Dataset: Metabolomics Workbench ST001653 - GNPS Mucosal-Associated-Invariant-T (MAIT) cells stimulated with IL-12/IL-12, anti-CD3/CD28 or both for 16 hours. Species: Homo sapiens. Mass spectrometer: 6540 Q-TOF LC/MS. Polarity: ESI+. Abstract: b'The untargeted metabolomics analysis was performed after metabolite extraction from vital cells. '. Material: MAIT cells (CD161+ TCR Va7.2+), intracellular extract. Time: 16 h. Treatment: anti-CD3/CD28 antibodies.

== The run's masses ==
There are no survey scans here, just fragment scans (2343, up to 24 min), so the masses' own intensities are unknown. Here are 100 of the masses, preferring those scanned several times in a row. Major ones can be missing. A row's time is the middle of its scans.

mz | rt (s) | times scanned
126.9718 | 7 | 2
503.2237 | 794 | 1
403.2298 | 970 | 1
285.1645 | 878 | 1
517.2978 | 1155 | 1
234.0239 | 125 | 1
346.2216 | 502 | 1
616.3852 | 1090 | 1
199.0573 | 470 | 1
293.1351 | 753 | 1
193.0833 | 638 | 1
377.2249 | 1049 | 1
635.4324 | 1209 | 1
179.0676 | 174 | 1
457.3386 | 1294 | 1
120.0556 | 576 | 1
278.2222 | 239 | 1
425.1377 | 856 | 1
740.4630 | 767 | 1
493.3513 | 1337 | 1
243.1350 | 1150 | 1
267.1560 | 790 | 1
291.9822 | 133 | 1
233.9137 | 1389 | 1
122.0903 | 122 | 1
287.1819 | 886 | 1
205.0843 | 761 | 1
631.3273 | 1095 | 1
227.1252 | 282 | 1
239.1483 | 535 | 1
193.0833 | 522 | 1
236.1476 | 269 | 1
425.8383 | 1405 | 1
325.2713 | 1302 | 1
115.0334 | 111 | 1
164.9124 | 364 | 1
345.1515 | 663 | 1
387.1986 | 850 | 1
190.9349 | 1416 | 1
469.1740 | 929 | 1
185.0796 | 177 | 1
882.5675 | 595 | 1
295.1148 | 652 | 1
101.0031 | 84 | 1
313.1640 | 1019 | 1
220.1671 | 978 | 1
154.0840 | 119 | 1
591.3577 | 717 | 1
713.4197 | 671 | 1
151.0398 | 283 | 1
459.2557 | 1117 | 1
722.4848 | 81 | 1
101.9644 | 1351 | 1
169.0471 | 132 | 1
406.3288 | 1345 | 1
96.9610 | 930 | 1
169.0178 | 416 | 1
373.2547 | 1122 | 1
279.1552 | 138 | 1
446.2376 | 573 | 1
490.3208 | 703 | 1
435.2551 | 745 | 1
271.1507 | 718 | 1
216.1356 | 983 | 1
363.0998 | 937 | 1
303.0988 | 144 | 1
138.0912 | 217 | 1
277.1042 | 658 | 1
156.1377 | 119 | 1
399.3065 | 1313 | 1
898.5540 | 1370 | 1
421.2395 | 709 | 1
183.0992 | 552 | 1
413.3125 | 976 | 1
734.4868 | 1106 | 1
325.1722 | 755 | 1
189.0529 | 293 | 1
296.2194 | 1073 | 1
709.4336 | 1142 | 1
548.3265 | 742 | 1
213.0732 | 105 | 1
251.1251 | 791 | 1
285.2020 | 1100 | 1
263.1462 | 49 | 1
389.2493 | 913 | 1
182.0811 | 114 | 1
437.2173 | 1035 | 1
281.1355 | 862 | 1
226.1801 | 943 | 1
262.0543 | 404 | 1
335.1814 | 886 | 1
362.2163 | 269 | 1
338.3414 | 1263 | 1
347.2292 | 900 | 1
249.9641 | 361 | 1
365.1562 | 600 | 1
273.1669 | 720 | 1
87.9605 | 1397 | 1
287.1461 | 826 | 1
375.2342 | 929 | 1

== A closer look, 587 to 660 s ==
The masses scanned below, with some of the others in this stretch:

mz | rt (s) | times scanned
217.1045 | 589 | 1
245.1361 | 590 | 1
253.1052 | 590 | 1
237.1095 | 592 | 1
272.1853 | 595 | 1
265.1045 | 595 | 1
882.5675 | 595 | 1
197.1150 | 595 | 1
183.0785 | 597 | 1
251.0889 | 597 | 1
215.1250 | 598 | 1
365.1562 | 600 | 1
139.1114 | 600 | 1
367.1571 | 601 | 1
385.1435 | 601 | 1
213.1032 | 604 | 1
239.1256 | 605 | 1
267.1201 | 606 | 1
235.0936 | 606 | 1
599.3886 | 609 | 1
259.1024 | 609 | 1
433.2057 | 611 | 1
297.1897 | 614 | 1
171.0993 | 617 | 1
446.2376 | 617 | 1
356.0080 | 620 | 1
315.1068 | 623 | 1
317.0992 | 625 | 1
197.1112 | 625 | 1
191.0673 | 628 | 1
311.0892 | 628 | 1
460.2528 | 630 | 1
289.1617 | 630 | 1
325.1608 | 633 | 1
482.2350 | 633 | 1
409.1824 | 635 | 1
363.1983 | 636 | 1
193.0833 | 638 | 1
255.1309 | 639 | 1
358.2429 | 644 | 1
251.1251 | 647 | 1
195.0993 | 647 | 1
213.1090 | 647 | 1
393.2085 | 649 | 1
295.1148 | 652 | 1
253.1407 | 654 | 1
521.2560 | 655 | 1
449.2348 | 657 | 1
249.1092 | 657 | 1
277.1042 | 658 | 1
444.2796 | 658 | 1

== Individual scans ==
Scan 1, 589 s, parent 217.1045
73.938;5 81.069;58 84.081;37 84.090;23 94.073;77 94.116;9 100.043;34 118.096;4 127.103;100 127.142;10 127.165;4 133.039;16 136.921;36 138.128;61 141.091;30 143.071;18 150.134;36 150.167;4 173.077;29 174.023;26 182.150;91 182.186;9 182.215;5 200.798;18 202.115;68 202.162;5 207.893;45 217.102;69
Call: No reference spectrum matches. No formula scored well. Fragments with one fitting formula: 84.081 C5H10N+.

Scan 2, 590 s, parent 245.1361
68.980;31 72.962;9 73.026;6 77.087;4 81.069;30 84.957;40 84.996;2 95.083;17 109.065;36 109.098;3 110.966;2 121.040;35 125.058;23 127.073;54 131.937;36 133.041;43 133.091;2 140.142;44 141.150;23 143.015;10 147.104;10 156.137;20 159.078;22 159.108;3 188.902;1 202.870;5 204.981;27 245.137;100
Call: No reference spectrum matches. No formula scored well. Fragments with one fitting formula: 140.142 C9H18N+, 81.069 C6H9+.

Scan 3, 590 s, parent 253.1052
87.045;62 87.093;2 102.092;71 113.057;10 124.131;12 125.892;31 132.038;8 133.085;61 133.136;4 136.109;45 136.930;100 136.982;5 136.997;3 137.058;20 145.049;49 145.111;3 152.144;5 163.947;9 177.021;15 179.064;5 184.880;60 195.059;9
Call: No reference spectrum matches. No formula scored well. Fragments with one fitting formula: 102.092 C5H12NO+.

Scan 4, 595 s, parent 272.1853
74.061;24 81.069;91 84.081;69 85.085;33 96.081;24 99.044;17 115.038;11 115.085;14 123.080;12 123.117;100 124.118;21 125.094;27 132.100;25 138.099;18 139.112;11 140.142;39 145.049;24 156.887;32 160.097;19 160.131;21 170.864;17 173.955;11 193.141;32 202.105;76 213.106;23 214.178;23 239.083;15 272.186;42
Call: Ion C14H26NO4+, likely [M+H]+ of C14H25NO4; structure open.

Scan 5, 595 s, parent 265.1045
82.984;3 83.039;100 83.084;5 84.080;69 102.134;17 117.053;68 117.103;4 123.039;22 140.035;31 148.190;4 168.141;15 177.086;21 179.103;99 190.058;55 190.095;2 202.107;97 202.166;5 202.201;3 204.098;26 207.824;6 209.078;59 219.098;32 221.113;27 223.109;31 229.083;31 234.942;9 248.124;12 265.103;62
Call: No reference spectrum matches. No formula scored well. Mass differences fit 2 H2O to 229.083, CO2 to 221.113, CH2O2 to 219.098, C3H2O3 to 179.103. Fragments with one fitting formula: 84.080 C5H10N+.

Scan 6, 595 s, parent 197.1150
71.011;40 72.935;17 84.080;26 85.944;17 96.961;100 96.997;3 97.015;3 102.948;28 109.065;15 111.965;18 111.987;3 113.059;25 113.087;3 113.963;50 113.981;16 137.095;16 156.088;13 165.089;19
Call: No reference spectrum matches. No formula scored well. Mass differences fit CH4O to 165.089, C2H4O2 to 137.095.

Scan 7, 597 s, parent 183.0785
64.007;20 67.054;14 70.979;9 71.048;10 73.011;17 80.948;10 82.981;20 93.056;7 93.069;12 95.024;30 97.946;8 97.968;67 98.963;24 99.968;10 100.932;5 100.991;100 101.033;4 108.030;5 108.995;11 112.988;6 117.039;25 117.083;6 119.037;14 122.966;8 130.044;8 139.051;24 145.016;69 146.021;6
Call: Ion formula probably C6H16O4P+. This scan alone may not settle the call. Some main peaks are unassigned, so the spectrum may be mixed.

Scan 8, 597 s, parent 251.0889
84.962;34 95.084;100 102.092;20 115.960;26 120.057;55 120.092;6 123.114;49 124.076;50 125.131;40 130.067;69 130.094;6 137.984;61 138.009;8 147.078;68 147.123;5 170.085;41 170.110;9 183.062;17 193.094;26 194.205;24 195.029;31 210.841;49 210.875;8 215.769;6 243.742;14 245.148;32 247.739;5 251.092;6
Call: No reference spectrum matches. No formula scored well.

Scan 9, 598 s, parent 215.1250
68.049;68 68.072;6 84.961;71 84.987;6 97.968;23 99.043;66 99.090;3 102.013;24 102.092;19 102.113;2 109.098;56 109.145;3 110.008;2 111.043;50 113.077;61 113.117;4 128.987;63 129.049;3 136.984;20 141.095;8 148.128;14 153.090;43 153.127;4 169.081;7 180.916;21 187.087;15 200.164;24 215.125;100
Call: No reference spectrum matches. No formula scored well. Fragments with one fitting formula: 68.049 C4H6N+.

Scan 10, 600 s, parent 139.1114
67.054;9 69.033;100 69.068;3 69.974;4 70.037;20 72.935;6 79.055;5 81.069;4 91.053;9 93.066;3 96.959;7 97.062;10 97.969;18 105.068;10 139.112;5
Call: Ion C9H15O+, likely [M+H]+ of C9H14O; structure open.
Peak assignments: 67.054: C5H7+ (loss of C4H8O); 69.033: C4H5O+ (loss of C5H10); 79.055: C6H7+ (loss of C3H8O); 139.112: C9H15O+ (precursor)
Possible structures for C9H14O [M+H]+ (probability): 43% Isophorone, CC1=CC(=O)CC(C)(C)C1; 57% not listed

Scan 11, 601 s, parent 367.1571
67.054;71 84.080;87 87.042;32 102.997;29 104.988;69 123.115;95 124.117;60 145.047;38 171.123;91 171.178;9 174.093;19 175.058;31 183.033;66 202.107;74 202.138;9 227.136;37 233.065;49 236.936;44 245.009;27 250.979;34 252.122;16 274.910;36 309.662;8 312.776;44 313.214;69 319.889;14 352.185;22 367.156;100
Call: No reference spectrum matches. No formula scored well. Fragments with one fitting formula: 171.123 C7H15N4O+, 84.080 C5H10N+, 67.054 C5H7+.

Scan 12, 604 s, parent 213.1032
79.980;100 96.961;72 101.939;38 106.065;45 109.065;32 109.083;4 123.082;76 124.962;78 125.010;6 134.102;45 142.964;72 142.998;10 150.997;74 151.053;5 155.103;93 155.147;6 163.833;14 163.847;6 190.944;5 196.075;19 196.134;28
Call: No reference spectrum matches. No formula scored well. Fragments with one fitting formula: 109.065 C7H9O+, 106.065 C7H8N+.

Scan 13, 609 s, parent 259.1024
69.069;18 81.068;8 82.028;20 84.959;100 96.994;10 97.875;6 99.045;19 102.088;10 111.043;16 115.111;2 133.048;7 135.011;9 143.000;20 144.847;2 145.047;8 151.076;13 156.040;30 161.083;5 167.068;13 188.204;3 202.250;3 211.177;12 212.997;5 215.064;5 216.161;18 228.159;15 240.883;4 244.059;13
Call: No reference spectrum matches. No formula scored well. Fragments with one fitting formula: 82.028 C4H4NO+.

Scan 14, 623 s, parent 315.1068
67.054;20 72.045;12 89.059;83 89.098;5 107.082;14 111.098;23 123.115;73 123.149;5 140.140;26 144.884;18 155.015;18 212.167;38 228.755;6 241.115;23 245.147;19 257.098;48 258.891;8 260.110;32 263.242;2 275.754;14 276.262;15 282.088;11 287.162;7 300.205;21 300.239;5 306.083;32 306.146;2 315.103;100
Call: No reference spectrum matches. No formula scored well. Fragments with one fitting formula: 72.045 C3H6NO+, 67.054 C5H7+.

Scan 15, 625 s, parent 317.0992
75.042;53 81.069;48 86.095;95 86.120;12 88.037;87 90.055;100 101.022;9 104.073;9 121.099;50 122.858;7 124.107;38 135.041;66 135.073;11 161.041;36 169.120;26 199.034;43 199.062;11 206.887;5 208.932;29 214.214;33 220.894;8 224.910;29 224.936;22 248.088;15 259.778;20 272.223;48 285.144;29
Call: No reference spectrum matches. No formula scored well. Fragments with one fitting formula: 90.055 C3H8NO2+, 81.069 C6H9+.

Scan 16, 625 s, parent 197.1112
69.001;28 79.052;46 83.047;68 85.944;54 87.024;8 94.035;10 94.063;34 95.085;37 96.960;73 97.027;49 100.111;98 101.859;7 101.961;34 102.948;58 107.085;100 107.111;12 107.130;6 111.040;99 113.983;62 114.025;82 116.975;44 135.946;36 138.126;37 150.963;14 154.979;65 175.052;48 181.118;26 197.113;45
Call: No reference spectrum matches. No formula scored well. Fragments with one fitting formula: 107.085 C8H11+, 95.085 C7H11+.

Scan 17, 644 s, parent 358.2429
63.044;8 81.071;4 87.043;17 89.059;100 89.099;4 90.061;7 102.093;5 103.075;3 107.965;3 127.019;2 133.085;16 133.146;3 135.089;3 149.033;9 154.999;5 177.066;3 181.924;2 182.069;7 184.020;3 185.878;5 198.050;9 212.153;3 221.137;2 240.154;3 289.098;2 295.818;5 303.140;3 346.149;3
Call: Ion C15H36NO8+, likely [M+NH4]+ of C15H32O8; structure open. Likely class: Organooxygen compounds. This scan alone may not settle the call.
Peak assignments: 63.044: C2H7O2+; 87.043: C4H7O2+; 89.059: C4H9O2+; 133.085: C6H13O3+
Possible structures for C15H32O8 [M+NH4]+ (probability): 26% COCCOCCOCCOCCOCCOCCOCCO; 16% OCCCOCCOCCOCCOCCOCCOCCO; 14% CC(O)COCCOCCOCCOCCOCCOCCO; 3% CC(CO)OCCOCCOCCOCCOCCOCCO (in silico); 41% not listed

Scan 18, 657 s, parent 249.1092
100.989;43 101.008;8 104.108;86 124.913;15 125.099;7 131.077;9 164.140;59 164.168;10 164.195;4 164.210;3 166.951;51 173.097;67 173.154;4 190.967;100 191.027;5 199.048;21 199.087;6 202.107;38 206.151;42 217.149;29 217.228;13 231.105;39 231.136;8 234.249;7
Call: Ion formula probably C12H18NaO4+. This scan alone may not settle the call. Some main peaks are unassigned, so the spectrum may be mixed.

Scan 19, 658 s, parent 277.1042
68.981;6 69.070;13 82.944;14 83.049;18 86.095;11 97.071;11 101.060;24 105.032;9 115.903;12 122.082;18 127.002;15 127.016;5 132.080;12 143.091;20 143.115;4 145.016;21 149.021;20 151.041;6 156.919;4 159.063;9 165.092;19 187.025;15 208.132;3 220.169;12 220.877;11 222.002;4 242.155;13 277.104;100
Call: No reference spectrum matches. No formula scored well. Fragments with one fitting formula: 165.092 C10H13O2+, 132.080 C9H10N+, 127.002 C5H3O4+, 122.082 C4H12NO3+, 101.060 C5H9O2+, 69.070 C5H9+.

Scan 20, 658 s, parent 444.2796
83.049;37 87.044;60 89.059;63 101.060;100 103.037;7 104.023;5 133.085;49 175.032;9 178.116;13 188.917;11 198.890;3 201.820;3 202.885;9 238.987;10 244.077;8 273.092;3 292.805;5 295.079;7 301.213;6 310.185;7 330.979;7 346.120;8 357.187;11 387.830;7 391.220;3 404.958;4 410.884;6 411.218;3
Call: Ion C19H42NO10+, likely [M+NH4]+ of C19H38O10; structure open.
Peak assignments: 83.049: C5H7O+; 87.044: C4H7O2+; 89.059: C4H9O2+; 101.060: C5H9O2+; 133.085: C6H13O3+; 310.185: C13H28NO7+ (loss of C6H14O3)

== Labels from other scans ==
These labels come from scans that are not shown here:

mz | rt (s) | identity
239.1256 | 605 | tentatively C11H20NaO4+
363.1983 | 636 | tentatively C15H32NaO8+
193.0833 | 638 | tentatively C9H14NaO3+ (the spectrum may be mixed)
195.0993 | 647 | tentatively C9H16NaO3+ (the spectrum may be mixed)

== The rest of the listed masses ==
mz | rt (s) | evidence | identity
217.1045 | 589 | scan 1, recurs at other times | unassigned (perhaps background, or a peak's tail)
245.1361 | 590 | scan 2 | unassigned
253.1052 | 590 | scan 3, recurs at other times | unassigned (perhaps background, or a peak's tail)
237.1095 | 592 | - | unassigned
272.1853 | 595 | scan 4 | probably C14H25NO4 [M+H]+
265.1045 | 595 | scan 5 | unassigned
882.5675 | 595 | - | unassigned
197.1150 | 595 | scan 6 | unassigned
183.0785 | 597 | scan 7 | tentatively C6H16O4P+ (the spectrum may be mixed)
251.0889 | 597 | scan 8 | unassigned
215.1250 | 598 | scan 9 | unassigned
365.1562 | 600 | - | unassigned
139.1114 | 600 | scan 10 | probably C9H14O [M+H]+
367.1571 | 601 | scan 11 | unassigned
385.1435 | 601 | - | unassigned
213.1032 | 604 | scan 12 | unassigned
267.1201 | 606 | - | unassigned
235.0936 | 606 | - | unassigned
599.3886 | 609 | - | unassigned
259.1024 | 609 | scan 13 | unassigned
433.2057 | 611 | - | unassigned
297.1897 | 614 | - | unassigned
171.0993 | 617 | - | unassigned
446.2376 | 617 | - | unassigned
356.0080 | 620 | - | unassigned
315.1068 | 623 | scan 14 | unassigned
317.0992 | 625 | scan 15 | unassigned
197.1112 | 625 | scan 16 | unassigned
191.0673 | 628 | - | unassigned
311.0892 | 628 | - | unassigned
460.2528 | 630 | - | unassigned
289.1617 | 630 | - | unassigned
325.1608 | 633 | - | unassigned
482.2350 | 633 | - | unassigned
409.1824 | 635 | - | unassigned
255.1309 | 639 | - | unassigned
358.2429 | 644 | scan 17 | probably C15H32O8 [M+NH4]+, in a PEG-type series, so probably a contaminant
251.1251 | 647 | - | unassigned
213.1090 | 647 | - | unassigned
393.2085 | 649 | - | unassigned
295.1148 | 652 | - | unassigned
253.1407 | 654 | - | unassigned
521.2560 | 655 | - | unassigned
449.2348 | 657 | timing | probably [M+Na]+ of the molecule that gives 444.2796 (C19H38O10)
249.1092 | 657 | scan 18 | tentatively C12H18NaO4+ (the spectrum may be mixed)
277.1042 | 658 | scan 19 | unassigned
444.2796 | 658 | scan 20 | probably C19H38O10 [M+NH4]+

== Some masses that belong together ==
- At 658 s, 2 masses probably come from one molecule, C19H38O10: 444.2796 [M+NH4]+ and 449.2348 [M+Na]+.